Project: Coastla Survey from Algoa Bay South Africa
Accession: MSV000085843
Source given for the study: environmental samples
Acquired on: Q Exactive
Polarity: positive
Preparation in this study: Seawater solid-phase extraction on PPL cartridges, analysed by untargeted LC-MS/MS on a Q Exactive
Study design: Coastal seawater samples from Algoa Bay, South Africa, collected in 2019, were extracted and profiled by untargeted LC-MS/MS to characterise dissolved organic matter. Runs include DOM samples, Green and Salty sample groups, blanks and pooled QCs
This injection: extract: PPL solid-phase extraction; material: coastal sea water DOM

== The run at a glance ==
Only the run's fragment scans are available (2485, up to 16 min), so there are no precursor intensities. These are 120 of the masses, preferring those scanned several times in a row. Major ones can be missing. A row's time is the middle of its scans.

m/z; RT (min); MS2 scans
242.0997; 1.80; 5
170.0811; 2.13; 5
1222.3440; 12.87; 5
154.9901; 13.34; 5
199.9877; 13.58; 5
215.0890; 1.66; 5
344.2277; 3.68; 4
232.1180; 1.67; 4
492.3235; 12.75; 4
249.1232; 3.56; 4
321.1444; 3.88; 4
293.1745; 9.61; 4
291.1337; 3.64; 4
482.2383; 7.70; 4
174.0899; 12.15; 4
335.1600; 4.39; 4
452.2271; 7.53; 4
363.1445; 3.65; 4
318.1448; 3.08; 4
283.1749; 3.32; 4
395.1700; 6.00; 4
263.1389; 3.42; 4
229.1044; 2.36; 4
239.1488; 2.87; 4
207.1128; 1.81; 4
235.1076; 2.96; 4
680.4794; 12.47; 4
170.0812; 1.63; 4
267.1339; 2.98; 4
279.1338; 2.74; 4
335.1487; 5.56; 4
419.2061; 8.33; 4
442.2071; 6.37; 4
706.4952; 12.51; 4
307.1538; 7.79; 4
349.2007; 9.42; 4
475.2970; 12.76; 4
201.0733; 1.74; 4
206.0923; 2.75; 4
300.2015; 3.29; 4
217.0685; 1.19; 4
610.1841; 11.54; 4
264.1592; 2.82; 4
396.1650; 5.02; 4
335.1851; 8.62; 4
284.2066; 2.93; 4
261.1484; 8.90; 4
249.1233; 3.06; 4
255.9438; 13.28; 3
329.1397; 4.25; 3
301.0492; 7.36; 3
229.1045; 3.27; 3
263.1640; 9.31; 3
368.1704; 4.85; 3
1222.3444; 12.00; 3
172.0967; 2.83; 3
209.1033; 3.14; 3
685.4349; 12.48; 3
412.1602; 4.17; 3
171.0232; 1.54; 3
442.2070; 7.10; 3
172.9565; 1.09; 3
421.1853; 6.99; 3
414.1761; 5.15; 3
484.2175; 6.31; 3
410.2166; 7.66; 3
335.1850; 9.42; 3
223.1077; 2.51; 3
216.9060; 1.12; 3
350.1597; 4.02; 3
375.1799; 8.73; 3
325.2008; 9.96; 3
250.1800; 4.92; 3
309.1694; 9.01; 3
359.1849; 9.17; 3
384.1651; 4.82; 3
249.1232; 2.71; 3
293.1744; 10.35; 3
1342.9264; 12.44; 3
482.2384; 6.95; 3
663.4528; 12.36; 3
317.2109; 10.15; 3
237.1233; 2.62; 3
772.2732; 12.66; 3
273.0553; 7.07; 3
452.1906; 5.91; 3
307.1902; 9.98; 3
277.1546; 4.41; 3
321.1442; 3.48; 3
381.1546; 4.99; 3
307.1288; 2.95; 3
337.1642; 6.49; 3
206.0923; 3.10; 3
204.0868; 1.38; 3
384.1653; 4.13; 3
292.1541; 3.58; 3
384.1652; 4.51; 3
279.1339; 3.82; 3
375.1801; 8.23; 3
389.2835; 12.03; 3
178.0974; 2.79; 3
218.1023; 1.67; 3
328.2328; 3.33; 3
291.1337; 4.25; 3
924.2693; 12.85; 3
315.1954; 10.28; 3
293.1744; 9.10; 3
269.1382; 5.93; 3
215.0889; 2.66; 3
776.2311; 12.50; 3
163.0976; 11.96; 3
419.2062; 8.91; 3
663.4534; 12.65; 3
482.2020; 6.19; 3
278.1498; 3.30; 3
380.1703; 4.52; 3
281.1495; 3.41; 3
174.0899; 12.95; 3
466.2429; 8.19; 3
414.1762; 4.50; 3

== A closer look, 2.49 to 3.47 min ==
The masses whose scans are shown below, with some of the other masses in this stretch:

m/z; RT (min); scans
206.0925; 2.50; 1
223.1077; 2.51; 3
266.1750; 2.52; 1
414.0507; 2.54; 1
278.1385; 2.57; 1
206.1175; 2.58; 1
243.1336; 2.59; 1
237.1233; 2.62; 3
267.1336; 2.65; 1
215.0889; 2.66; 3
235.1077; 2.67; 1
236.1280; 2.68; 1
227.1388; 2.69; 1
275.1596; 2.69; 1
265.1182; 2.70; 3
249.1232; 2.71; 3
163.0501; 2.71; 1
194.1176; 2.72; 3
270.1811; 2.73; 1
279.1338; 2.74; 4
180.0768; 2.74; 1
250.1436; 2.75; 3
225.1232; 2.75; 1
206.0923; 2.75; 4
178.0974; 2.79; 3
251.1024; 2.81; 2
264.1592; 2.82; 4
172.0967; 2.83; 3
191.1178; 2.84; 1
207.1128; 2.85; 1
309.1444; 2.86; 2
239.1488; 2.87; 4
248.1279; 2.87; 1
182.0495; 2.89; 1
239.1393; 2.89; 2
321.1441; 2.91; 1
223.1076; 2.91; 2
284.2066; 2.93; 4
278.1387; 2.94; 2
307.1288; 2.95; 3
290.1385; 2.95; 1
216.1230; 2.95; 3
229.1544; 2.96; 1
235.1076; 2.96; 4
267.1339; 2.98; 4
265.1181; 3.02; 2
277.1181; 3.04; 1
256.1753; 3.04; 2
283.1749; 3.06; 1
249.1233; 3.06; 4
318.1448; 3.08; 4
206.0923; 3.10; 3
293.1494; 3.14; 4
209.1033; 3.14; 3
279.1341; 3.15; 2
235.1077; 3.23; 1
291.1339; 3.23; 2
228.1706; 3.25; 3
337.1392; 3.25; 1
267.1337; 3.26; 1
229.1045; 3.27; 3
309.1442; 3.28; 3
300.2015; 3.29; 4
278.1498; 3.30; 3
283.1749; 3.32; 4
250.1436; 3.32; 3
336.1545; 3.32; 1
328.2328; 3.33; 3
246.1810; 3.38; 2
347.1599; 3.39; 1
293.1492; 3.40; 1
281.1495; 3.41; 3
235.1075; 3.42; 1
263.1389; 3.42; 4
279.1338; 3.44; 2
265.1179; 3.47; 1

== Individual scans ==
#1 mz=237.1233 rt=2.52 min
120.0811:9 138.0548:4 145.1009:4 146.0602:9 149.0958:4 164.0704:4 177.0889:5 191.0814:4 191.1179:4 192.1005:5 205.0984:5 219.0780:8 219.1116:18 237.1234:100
Ion formula probably C12H17N2O3+.
Assigned peaks:
- 120.0811: C8H10N+ (C4H7NO3 lost)
- 138.0548: C7H8NO2+ (C5H9NO lost)
- 146.0602: C9H8NO+ (C3H9NO2 lost)
- 149.0958: C10H13O+ (C2H4N2O2 lost)
- 164.0704: C9H10NO2+ (C3H7NO lost)
- 191.0814: C10H11N2O2+ (C2H6O lost)
- 191.1179: C11H15N2O+ (CH2O2 lost)
- 237.1234: C12H17N2O3+ precursor

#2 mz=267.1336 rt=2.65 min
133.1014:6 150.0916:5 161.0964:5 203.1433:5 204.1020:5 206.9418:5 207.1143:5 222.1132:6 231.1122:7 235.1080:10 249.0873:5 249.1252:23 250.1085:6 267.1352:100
Ion C13H19N2O4+, likely [M+H]+ of C13H18N2O4; structure open.
Assigned peaks:
- 150.0916: C9H12NO+ (C4H7NO3 lost)
- 204.1020: C12H14NO2+ (CH5NO2 lost)
- 222.1132: C12H16NO3+ (CH3NO lost)
- 231.1122: C13H15N2O2+ (2 H2O lost)
- 235.1080: C12H15N2O3+ (CH4O lost)
- 250.1085: C13H16NO4+ (NH3 lost)
- 267.1352: C13H19N2O4+ precursor

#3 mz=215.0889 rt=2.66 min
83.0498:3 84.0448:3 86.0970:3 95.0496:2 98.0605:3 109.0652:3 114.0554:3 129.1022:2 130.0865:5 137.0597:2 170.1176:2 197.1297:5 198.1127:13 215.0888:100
Small ions: 98.0605 C5H8NO+, 84.0448 C4H6NO+.

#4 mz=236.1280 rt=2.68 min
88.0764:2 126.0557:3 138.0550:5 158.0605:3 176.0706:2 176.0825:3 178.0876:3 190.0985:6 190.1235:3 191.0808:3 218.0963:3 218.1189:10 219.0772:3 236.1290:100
Ion C13H18NO3+, likely [M+H]+ of C13H17NO3; structure open.
Assigned peaks:
- 88.0764: C4H10NO+ (C9H8O2 lost)
- 126.0557: C6H8NO2+ (C7H10O lost)
- 138.0550: C7H8NO2+ (C6H10O lost)
- 158.0605: C10H8NO+
- 176.0706: C10H10NO2+ (C3H8O lost)
- 176.0825: C11H12O2+•
- 190.0985: C12H14O2+•
- 190.1235: C12H16NO+ (CH2O2 lost)
- 236.1290: C13H18NO3+ precursor
Structure candidates for C13H17NO3 [M+H]+, most likely first:
- 20% CC(=O)CC(C)NC(C(=O)O)c1ccccc1
- 5% Virosine B, O=C1C=C2CC3C(O)CC2(O1)C1CCCCN31
- 75% something else

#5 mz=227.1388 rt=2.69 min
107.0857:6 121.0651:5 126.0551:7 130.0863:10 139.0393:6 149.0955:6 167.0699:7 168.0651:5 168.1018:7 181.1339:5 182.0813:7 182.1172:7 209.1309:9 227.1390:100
Ion C11H19N2O3+, likely [M+H]+ of C11H18N2O3; structure open.
Assigned peaks:
- 107.0857: C8H11+ (C3H8N2O3 lost)
- 121.0651: C8H9O+ (C3H10N2O2 lost)
- 126.0551: C6H8NO2+ (C5H11NO lost)
- 130.0863: C6H12NO2+ (C5H7NO lost)
- 139.0393: C7H7O3+ (C4H12N2 lost)
- 149.0955: C10H13O+ (CH6N2O2 lost)
- 167.0699: C9H11O3+ (C2H8N2 lost)
- 168.0651: C8H10NO3+ (C3H9N lost)
- 168.1018: C9H14NO2+ (C2H5NO lost)
- 181.1339: C10H17N2O+ (CH2O2 lost)
- 182.0813: C9H12NO3+ (C2H7N lost)
- 182.1172: C10H16NO2+ (CH3NO lost)
- 227.1390: C11H19N2O3+ precursor

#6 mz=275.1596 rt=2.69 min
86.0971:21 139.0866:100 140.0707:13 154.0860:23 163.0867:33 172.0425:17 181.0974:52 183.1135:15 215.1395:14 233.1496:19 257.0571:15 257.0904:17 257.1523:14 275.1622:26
Ion formula C12H23N2O5+; adduct and structure open.
Assigned peaks:
- 86.0971: C5H12N+ (C7H11NO5 lost)
- 139.0866: C7H11N2O+ (C5H12O4 lost)
- 140.0707: C7H10NO2+ (C5H13NO3 lost)
- 154.0860: C8H12NO2+ (C4H11NO3 lost)
- 163.0867: C9H11N2O+
- 181.0974: C9H13N2O2+
- 183.1135: C9H15N2O2+ (C3H8O3 lost)
- 215.1395: C10H19N2O3+ (C2H4O2 lost)
- 233.1496: C10H21N2O4+ (C2H2O lost)
- 275.1622: C12H23N2O5+ precursor

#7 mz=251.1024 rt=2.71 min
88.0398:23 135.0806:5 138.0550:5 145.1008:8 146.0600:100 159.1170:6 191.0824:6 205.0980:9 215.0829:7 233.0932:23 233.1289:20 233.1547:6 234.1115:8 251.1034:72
Ion formula probably C12H15N2O4+. This spectrum alone may not be enough to confirm it.
Assigned peaks:
- 88.0398: C3H6NO2+ (C9H9NO2 lost)
- 138.0550: C7H8NO2+ (C5H7NO2 lost)
- 146.0600: C9H8NO+ (C3H7NO3 lost)
- 191.0824: C10H11N2O2+ (C2H4O2 lost)
- 205.0980: C11H13N2O2+ (CH2O2 lost)
- 233.0932: C12H13N2O3+ (H2O lost)
- 251.1034: C12H15N2O4+ precursor

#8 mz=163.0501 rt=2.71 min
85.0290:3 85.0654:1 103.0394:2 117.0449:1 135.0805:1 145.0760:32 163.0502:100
Ion C8H7N2O2+, likely [M+H]+ of C8H6N2O2; structure open.

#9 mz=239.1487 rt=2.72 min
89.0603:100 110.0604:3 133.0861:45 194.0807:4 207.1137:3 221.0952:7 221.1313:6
Tentatively pentaethylene glycol, OCCOCCOCCOCCOCCO or a related isomer (C10H22O6, [M+H]+). This scan alone may not settle the call.
Assigned peaks:
- 89.0603: C4H9O2+ (C6H14O4 lost)
Structure candidates for C10H22O6 [M+H]+, most likely first:
- 38% pentaethylene glycol, OCCOCCOCCOCCOCCO
- 62% something else

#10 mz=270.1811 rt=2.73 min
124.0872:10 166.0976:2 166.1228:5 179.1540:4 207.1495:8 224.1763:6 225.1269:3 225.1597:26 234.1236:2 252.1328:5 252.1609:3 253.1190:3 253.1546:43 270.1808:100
Ion formula C13H24N3O3+; adduct and structure open.
Assigned peaks:
- 124.0872: C6H10N3+ (C7H14O3 lost)
- 166.0976: C8H12N3O+ (C5H12O2 lost)
- 166.1228: C10H16NO+ (C3H8N2O2 lost)
- 179.1540: C11H19N2+ (C2H5NO3 lost)
- 207.1495: C12H19N2O+ (CH5NO2 lost)
- 224.1763: C12H22N3O+ (CH2O2 lost)
- 225.1597: C12H21N2O2+ (CH3NO lost)
- 253.1546: C13H21N2O3+ (NH3 lost)
- 270.1808: C13H24N3O3+ precursor

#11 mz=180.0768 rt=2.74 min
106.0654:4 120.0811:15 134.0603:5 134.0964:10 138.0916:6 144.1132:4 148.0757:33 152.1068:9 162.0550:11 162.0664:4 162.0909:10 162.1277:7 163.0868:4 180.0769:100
Comes out with scan 8, and the two masses fit one molecule, C8H6N2O2, as [M+H]+ there and [M+NH4]+ here. So this ion is probably C8H10N3O2+.

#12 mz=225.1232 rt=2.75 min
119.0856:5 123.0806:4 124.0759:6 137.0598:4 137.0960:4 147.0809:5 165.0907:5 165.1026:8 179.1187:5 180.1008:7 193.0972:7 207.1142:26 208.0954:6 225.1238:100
Ion C11H17N2O3+, likely [M+H]+ of C11H16N2O3; structure open.
Assigned peaks:
- 119.0856: C9H11+ (C2H6N2O3 lost)
- 124.0759: C7H10NO+ (C4H7NO2 lost)
- 137.0598: C8H9O2+ (C3H8N2O lost)
- 137.0960: C9H13O+ (C2H4N2O2 lost)
- 147.0809: C10H11O+ (CH6N2O2 lost)
- 165.0907: C10H13O2+ (CH4N2O lost)
- 165.1026: C9H13N2O+ (C2H4O2 lost)
- 179.1187: C10H15N2O+ (CH2O2 lost)
- 193.0972: C10H13N2O2+ (CH4O lost)
- 225.1238: C11H17N2O3+ precursor

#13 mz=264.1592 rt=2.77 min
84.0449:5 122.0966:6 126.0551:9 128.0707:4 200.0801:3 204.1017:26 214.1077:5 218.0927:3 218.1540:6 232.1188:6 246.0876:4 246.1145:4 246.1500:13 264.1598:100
Ion C15H22NO3+, likely [M+H]+ of C15H21NO3; structure open.
Assigned peaks:
- 84.0449: C4H6NO+ (C11H16O2 lost)
- 122.0966: C8H12N+ (C7H10O3 lost)
- 126.0551: C6H8NO2+ (C9H14O lost)
- 128.0707: C6H10NO2+ (C9H12O lost)
- 204.1017: C12H14NO2+ (C3H8O lost)
- 218.1540: C14H20NO+ (CH2O2 lost)
- 246.1500: C15H20NO2+ (H2O lost)
- 264.1598: C15H22NO3+ precursor

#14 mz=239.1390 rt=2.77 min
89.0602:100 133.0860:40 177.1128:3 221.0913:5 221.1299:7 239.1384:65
Ion C12H19N2O3+, likely [M+H]+ of C12H18N2O3; structure open.
Structure candidates for C12H18N2O3 [M+H]+, most likely first:
- 15% Secobarbital, C=CCC1(C(C)CCC)C(O)=NC(=O)N=C1O
- 85% something else

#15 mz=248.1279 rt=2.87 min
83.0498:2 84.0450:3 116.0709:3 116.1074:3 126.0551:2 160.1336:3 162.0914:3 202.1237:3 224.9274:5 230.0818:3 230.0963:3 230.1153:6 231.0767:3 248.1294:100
Ion formula probably C14H18NO3+.
Assigned peaks:
- 83.0498: C5H7O+ (C9H11NO2 lost)
- 84.0450: C4H6NO+ (C10H12O2 lost)
- 116.0709: C5H10NO2+ (C9H8O lost)
- 116.1074: C6H14NO+ (C8H4O2 lost)
- 126.0551: C6H8NO2+ (C8H10O lost)
- 162.0914: C10H12NO+ (C4H6O2 lost)
- 202.1237: C13H16NO+ (CH2O2 lost)
- 248.1294: C14H18NO3+ precursor

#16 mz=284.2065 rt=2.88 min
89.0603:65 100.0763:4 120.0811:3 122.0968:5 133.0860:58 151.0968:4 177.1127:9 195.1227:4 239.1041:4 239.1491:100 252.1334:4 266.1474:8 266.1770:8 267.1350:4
Ion C12H30NO6+, likely [M+NH4]+ of C12H26O6; structure open. Class: Organooxygen compounds.
Assigned peaks:
- 89.0603: C4H9O2+
- 195.1227: C8H19O5+ (C4H11NO lost)
- 239.1491: C10H23O6+ (C2H7N lost)
Structure candidates for C12H26O6 [M+NH4]+, most likely first:
- 41% 3,6,9,12,15-Pentaoxaheptadecan-1-ol, CCOCCOCCOCCOCCOCCO
- 59% something else

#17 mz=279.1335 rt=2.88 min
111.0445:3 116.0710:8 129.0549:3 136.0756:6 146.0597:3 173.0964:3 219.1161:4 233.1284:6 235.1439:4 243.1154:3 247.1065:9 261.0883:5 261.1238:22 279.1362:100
Losses from the precursor: H2O to 261.1238, CO2 to 235.1439, CH2O2 to 233.1284. Small ions: 146.0597 C9H8NO+, 136.0756 C8H10NO+, 129.0549 C6H9O3+, 116.0710 C5H10NO2+, 111.0445 C6H7O2+.

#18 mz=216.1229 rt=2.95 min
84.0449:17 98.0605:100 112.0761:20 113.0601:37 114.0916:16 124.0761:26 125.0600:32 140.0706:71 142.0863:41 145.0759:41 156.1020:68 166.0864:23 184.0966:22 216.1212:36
Ion formula C10H18NO4+; adduct and structure open.
Assigned peaks:
- 84.0449: C4H6NO+ (C6H12O3 lost)
- 98.0605: C5H8NO+ (C5H10O3 lost)
- 112.0761: C6H10NO+ (C4H8O3 lost)
- 113.0601: C6H9O2+ (C4H9NO2 lost)
- 114.0916: C6H12NO+ (C4H6O3 lost)
- 124.0761: C7H10NO+ (C3H8O3 lost)
- 125.0600: C7H9O2+ (C3H9NO2 lost)
- 140.0706: C7H10NO2+ (C3H8O2 lost)
- 142.0863: C7H12NO2+ (C3H6O2 lost)
- 156.1020: C8H14NO2+ (C2H4O2 lost)
- 166.0864: C9H12NO2+
- 184.0966: C9H14NO3+ (CH4O lost)
- 216.1212: C10H18NO4+ precursor

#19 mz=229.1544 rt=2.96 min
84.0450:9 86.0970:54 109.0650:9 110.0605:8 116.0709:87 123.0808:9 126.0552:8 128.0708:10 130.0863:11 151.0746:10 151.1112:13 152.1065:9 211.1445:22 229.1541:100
Ion C11H21N2O3+, likely [M+H]+ of C11H20N2O3; structure open.
Assigned peaks:
- 84.0450: C4H6NO+ (C7H15NO2 lost)
- 86.0970: C5H12N+ (C6H9NO3 lost)
- 109.0650: C7H9O+ (C4H12N2O2 lost)
- 110.0605: C6H8NO+ (C5H13NO2 lost)
- 116.0709: C5H10NO2+ (C6H11NO lost)
- 126.0552: C6H8NO2+ (C5H13NO lost)
- 128.0708: C6H10NO2+ (C5H11NO lost)
- 130.0863: C6H12NO2+ (C5H9NO lost)
- 151.0746: C9H11O2+
- 151.1112: C10H15O+ (CH6N2O2 lost)
- 152.1065: C9H14NO+ (C2H7NO2 lost)
- 211.1445: C11H19N2O2+ (H2O lost)
- 229.1541: C11H21N2O3+ precursor

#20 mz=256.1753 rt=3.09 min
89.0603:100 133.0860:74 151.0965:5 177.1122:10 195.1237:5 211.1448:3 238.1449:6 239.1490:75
[M+NH4]+ of C10H22O6, probably pentaethylene glycol, OCCOCCOCCOCCOCCO. Class: Organooxygen compounds.
Assigned peaks:
- 89.0603: C4H9O2+ (*CCOCCO)
- 151.0965: C6H15O4+ (*OCCOCCOCCO)
- 177.1122: C8H17O4+ (*CCOCCOCCOCCO)
- 195.1237: C8H19O5+ (*OCCOCCOCCOCCO)
- 239.1490: C10H23O6+ (NH3 lost)
Structure candidates for C10H22O6 [M+NH4]+, most likely first:
- 90% pentaethylene glycol, OCCOCCOCCOCCOCCO
- 10% something else

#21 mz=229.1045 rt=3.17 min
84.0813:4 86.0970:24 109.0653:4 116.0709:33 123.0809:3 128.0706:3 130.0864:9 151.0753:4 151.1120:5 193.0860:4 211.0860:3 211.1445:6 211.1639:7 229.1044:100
No confident match or formula.

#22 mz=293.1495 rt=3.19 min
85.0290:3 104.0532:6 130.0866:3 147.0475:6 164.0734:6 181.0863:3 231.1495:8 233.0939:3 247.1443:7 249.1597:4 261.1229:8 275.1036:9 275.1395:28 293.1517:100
Losses from the precursor: H2O to 275.1395, CH4O to 261.1229, CO2 to 249.1597, CH2O2 to 247.1443. Small ions: 130.0866 C6H12NO2+, 85.0290 C4H5O2+.

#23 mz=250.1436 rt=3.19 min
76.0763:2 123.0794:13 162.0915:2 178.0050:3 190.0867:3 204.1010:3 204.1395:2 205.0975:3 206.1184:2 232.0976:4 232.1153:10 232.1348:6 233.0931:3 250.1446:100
Ion formula probably C14H20NO3+.

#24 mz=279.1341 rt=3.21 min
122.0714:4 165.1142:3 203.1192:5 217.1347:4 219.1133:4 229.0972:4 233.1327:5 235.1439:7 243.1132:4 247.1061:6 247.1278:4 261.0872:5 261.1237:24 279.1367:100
Ranked ion formulas (unconfirmed): C14H19N2O4+, score 0.87. The first would be C14H18N2O4 as [M+H]+. Assuming C14H19N2O4+: assigned ions: 261.1237 C14H17N2O3+, 243.1132 C14H15N2O2+, 235.1439 C13H19N2O2+, 229.0972 C13H13N2O2+, 219.1133 C12H15N2O2+, 217.1347 C13H17N2O+. Losses from the precursor: H2O to 261.1237, 2 H2O to 243.1132, CO2 to 235.1439, C2H4O2 to 219.1133.

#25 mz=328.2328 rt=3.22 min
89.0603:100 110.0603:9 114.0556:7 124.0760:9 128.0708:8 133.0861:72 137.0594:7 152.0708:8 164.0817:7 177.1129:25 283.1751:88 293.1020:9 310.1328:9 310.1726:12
[M+NH4]+ of C14H30O7; best candidate, uncertain: CCOCCOCCOCCOCCOCCOCCO. Class: Organooxygen compounds.
Assigned peaks:
- 89.0603: C4H9O2+
- 137.0594: C8H9O2+
- 152.0708: C8H10NO2+
- 177.1129: C8H17O4+
- 283.1751: C12H27O7+ (C2H7N lost)
Structure candidates for C14H30O7 [M+NH4]+, most likely first:
- 58% CCOCCOCCOCCOCCOCCOCCO
- 42% something else

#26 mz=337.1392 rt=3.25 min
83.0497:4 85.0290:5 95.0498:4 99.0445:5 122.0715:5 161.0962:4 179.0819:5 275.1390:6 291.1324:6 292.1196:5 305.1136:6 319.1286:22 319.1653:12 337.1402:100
Ion C16H21N2O6+, likely [M+H]+ of C16H20N2O6; structure open.
Assigned peaks:
- 83.0497: C5H7O+
- 85.0290: C4H5O2+
- 95.0498: C6H7O+
- 99.0445: C5H7O2+
- 179.0819: C9H11N2O2+ (C7H10O4 lost)
- 275.1390: C15H19N2O3+ (CH2O3 lost)
- 305.1136: C15H17N2O5+ (CH4O lost)
- 319.1286: C16H19N2O5+ (H2O lost)
- 337.1402: C16H21N2O6+ precursor

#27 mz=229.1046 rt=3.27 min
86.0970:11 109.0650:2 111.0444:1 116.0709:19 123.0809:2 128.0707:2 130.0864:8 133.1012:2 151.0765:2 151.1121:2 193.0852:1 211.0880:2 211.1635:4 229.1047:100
No annotation.

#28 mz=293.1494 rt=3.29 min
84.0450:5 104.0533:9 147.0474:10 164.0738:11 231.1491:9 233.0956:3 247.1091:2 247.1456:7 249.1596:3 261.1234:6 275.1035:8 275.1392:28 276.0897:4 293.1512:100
Ion formula probably C15H21N2O4+.

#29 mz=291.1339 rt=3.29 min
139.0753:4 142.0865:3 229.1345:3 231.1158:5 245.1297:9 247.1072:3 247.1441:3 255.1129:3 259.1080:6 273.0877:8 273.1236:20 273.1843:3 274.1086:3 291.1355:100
Ion C15H19N2O4+, likely [M+H]+ of C15H18N2O4; structure open.
Assigned peaks:
- 139.0753: C8H11O2+ (C7H8N2O2 lost)
- 142.0865: C7H12NO2+ (C8H7NO2 lost)
- 229.1345: C14H17N2O+ (CH2O3 lost)
- 245.1297: C14H17N2O2+ (CH2O2 lost)
- 247.1072: C13H15N2O3+ (C2H4O lost)
- 247.1441: C14H19N2O2+ (CO2 lost)
- 255.1129: C15H15N2O2+ (2 H2O lost)
- 259.1080: C14H15N2O3+ (CH4O lost)
- 273.1236: C15H17N2O3+ (H2O lost)
- 274.1086: C15H16NO4+ (NH3 lost)
- 291.1355: C15H19N2O4+ precursor
Structure candidates for C15H18N2O4 [M+H]+, most likely first:
- 6% 2-(butanoylamino)-3-(5-hydroxy-1H-indol-3-yl)propanoic acid, CCCC(=O)NC(Cc1c[nH]c2ccc(O)cc12)C(=O)O
- 6% Cc1[nH]c(C(=O)O)c(C)c1Cc1c(C)[nH]c(C(=O)O)c1C
- 88% something else

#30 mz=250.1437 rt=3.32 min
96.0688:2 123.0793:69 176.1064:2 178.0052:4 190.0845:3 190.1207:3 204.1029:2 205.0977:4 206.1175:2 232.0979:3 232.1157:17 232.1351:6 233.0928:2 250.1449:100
Ion formula probably C14H20NO3+.

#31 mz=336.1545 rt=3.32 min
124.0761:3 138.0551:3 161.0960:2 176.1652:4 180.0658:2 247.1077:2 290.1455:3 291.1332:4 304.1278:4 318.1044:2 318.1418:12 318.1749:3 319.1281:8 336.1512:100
Losses from the precursor: NH3 to 319.1281, CH4O to 304.1278, CH3NO to 291.1332. Small ions: 138.0551 C7H8NO2+, 124.0761 C7H10NO+.

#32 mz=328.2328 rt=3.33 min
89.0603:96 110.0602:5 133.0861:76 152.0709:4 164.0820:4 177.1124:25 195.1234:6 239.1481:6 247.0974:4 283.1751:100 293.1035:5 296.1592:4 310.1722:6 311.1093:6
[M+NH4]+ of C14H30O7; best candidate, uncertain: CCOCCOCCOCCOCCOCCOCCO.
Assigned peaks:
- 89.0603: C4H9O2+
- 152.0709: C8H10NO2+
- 177.1124: C8H17O4+
- 195.1234: C8H19O5+ (C6H15NO2 lost)
- 283.1751: C12H27O7+ (C2H7N lost)
Structure candidates for C14H30O7 [M+NH4]+, most likely first:
- 60% CCOCCOCCOCCOCCOCCOCCO
- 40% something else

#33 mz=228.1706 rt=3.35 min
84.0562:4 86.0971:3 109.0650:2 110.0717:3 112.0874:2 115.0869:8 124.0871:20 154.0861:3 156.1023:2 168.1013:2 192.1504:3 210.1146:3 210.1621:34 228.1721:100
Ion formula C11H22N3O2+; adduct and structure open.
Assigned peaks:
- 84.0562: C3H6N3+ (C8H16O2 lost)
- 86.0971: C5H12N+ (C6H10N2O2 lost)
- 109.0650: C7H9O+ (C4H13N3O lost)
- 110.0717: C5H8N3+ (C6H14O2 lost)
- 112.0874: C5H10N3+ (C6H12O2 lost)
- 115.0869: C5H11N2O+ (C6H11NO lost)
- 124.0871: C6H10N3+ (C5H12O2 lost)
- 154.0861: C8H12NO2+ (C3H10N2 lost)
- 156.1023: C8H14NO2+ (C3H8N2 lost)
- 168.1013: C9H14NO2+ (C2H8N2 lost)
- 192.1504: C11H18N3+ (2 H2O lost)
- 228.1721: C11H22N3O2+ precursor

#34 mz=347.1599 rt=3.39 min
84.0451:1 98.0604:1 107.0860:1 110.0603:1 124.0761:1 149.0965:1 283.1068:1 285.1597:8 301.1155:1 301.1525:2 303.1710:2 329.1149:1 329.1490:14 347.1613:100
C18H23N2O5+ fits the precursor's mass; [M+H]+ of C18H22N2O5. Structure not assigned.
Assigned peaks:
- 84.0451: C4H6NO+
- 98.0604: C5H8NO+
- 107.0860: C8H11+
- 110.0603: C6H8NO+
- 124.0761: C7H10NO+
- 149.0965: C10H13O+ (C8H10N2O4 lost)
- 285.1597: C17H21N2O2+ (CH2O3 lost)
- 303.1710: C17H23N2O3+ (CO2 lost)
- 329.1490: C18H21N2O4+ (H2O lost)
- 347.1613: C18H23N2O5+ precursor

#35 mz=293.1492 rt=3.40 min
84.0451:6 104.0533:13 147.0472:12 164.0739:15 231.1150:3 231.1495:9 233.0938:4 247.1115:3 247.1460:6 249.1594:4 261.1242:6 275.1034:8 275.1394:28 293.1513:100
Ion formula probably C15H21N2O4+.

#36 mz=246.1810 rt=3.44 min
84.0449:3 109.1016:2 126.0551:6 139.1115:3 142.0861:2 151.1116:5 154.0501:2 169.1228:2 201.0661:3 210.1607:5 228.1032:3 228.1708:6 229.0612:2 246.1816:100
Ion formula probably C11H24N3O3+. Another ion of the same compound would help confirm this.
Assigned peaks:
- 84.0449: C4H6NO+ (C7H18N2O2 lost)
- 109.1016: C8H13+ (C3H11N3O3 lost)
- 126.0551: C6H8NO2+
- 139.1115: C9H15O+ (C2H9N3O2 lost)
- 142.0861: C7H12NO2+ (C4H12N2O lost)
- 151.1116: C10H15O+
- 169.1228: C10H17O2+ (CH7N3O lost)
- 210.1607: C11H20N3O+ (2 H2O lost)
- 228.1708: C11H22N3O2+ (H2O lost)
- 246.1816: C11H24N3O3+ precursor

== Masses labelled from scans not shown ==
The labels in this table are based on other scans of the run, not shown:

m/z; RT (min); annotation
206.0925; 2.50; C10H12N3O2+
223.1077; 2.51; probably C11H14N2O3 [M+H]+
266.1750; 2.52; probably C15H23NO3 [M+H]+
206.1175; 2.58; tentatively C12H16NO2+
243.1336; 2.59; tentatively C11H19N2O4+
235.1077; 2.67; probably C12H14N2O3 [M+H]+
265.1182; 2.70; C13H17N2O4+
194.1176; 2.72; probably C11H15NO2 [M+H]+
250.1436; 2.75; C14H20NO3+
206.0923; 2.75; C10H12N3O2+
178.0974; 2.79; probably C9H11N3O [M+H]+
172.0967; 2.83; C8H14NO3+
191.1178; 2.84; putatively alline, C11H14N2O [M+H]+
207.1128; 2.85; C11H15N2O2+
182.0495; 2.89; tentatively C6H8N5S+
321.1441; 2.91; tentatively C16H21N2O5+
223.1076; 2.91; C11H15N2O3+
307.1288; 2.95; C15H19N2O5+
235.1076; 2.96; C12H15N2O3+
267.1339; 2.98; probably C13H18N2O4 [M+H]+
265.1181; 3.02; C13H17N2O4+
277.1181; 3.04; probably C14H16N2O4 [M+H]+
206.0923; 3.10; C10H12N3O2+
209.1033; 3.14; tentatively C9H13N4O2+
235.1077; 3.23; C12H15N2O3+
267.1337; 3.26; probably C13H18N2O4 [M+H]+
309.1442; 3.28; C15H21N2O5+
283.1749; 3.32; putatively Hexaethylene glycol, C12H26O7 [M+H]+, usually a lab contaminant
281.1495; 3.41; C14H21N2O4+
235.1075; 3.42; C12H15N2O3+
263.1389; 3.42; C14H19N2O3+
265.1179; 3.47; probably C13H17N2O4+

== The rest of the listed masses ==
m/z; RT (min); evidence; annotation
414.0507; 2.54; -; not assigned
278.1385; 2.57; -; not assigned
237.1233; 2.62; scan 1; tentatively C12H17N2O3+
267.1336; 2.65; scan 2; probably C13H18N2O4 [M+H]+
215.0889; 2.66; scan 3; not assigned
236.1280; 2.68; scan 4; probably C13H17NO3 [M+H]+
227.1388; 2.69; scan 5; probably C11H18N2O3 [M+H]+
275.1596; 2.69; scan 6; C12H23N2O5+
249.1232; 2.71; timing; probably [M+H-H2O]+ of the molecule that gives 267.1336 (C13H18N2O4)
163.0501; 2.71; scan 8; probably C8H6N2O2 [M+H]+
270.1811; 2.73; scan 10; C13H24N3O3+
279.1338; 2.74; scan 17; not assigned
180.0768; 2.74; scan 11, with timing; probably [M+NH4]+ of the molecule that gives 163.0501 (C8H6N2O2)
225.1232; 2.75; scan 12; probably C11H16N2O3 [M+H]+
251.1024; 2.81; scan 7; tentatively C12H15N2O4+
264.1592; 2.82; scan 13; probably C15H21NO3 [M+H]+
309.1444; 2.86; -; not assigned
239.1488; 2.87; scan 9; tentatively pentaethylene glycol or an isomer, C10H22O6 [M+H]+, usually a lab contaminant
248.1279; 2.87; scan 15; tentatively C14H18NO3+
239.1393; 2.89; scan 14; probably C12H18N2O3 [M+H]+
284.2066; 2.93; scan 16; probably C12H26O6 [M+NH4]+, in a PEG-type series, so probably a contaminant
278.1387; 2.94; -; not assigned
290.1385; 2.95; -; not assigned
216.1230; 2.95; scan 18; C10H18NO4+
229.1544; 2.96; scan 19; probably C11H20N2O3 [M+H]+
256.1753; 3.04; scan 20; likely pentaethylene glycol, C10H22O6 [M+NH4]+, usually a lab contaminant
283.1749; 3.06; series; probably an ethoxylated polymer, one of a series 44.026 Da apart in neutral mass
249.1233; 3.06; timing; probably [M+H-H2O]+ of the molecule that gives 267.1339 (C13H18N2O4)
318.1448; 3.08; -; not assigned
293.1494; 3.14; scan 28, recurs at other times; tentatively C15H21N2O4+ (perhaps background, or a peak's tail)
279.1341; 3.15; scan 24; not assigned
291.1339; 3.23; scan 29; probably C15H18N2O4 [M+H]+
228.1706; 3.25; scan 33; C11H22N3O2+
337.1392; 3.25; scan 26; probably C16H20N2O6 [M+H]+
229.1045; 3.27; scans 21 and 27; not assigned
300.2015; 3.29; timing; probably [M+NH4]+ of the molecule that gives 283.1749 (putatively Hexaethylene glycol), usually a lab contaminant
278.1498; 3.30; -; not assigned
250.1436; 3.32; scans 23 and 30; tentatively C14H20NO3+
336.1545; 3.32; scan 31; not assigned
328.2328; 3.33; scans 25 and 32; tentatively CCOCCOCCOCCOCCOCCOCCO, C14H30O7 [M+NH4]+, usually a lab contaminant
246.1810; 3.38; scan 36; tentatively C11H24N3O3+
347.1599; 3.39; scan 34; probably C18H22N2O5 [M+H]+
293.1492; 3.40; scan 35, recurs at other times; tentatively C15H21N2O4+ (perhaps background, or a peak's tail)
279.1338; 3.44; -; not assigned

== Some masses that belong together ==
- At 2.65 min, 2 masses probably come from one molecule, C13H18N2O4: 267.1336 [M+H]+ and 249.1232 [M+H-H2O]+.
- At 2.71 min, 2 masses probably come from one molecule, C8H6N2O2: 163.0501 [M+H]+ and 180.0768 [M+NH4]+.
- At 2.98 min, 2 masses probably come from one molecule, C13H18N2O4: 267.1339 [M+H]+ and 249.1233 [M+H-H2O]+.
- At 3.32 min, 2 masses probably come from one molecule, putatively Hexaethylene glycol (C12H26O7), usually a lab contaminant: 283.1749 [M+H]+ and 300.2015 [M+NH4]+.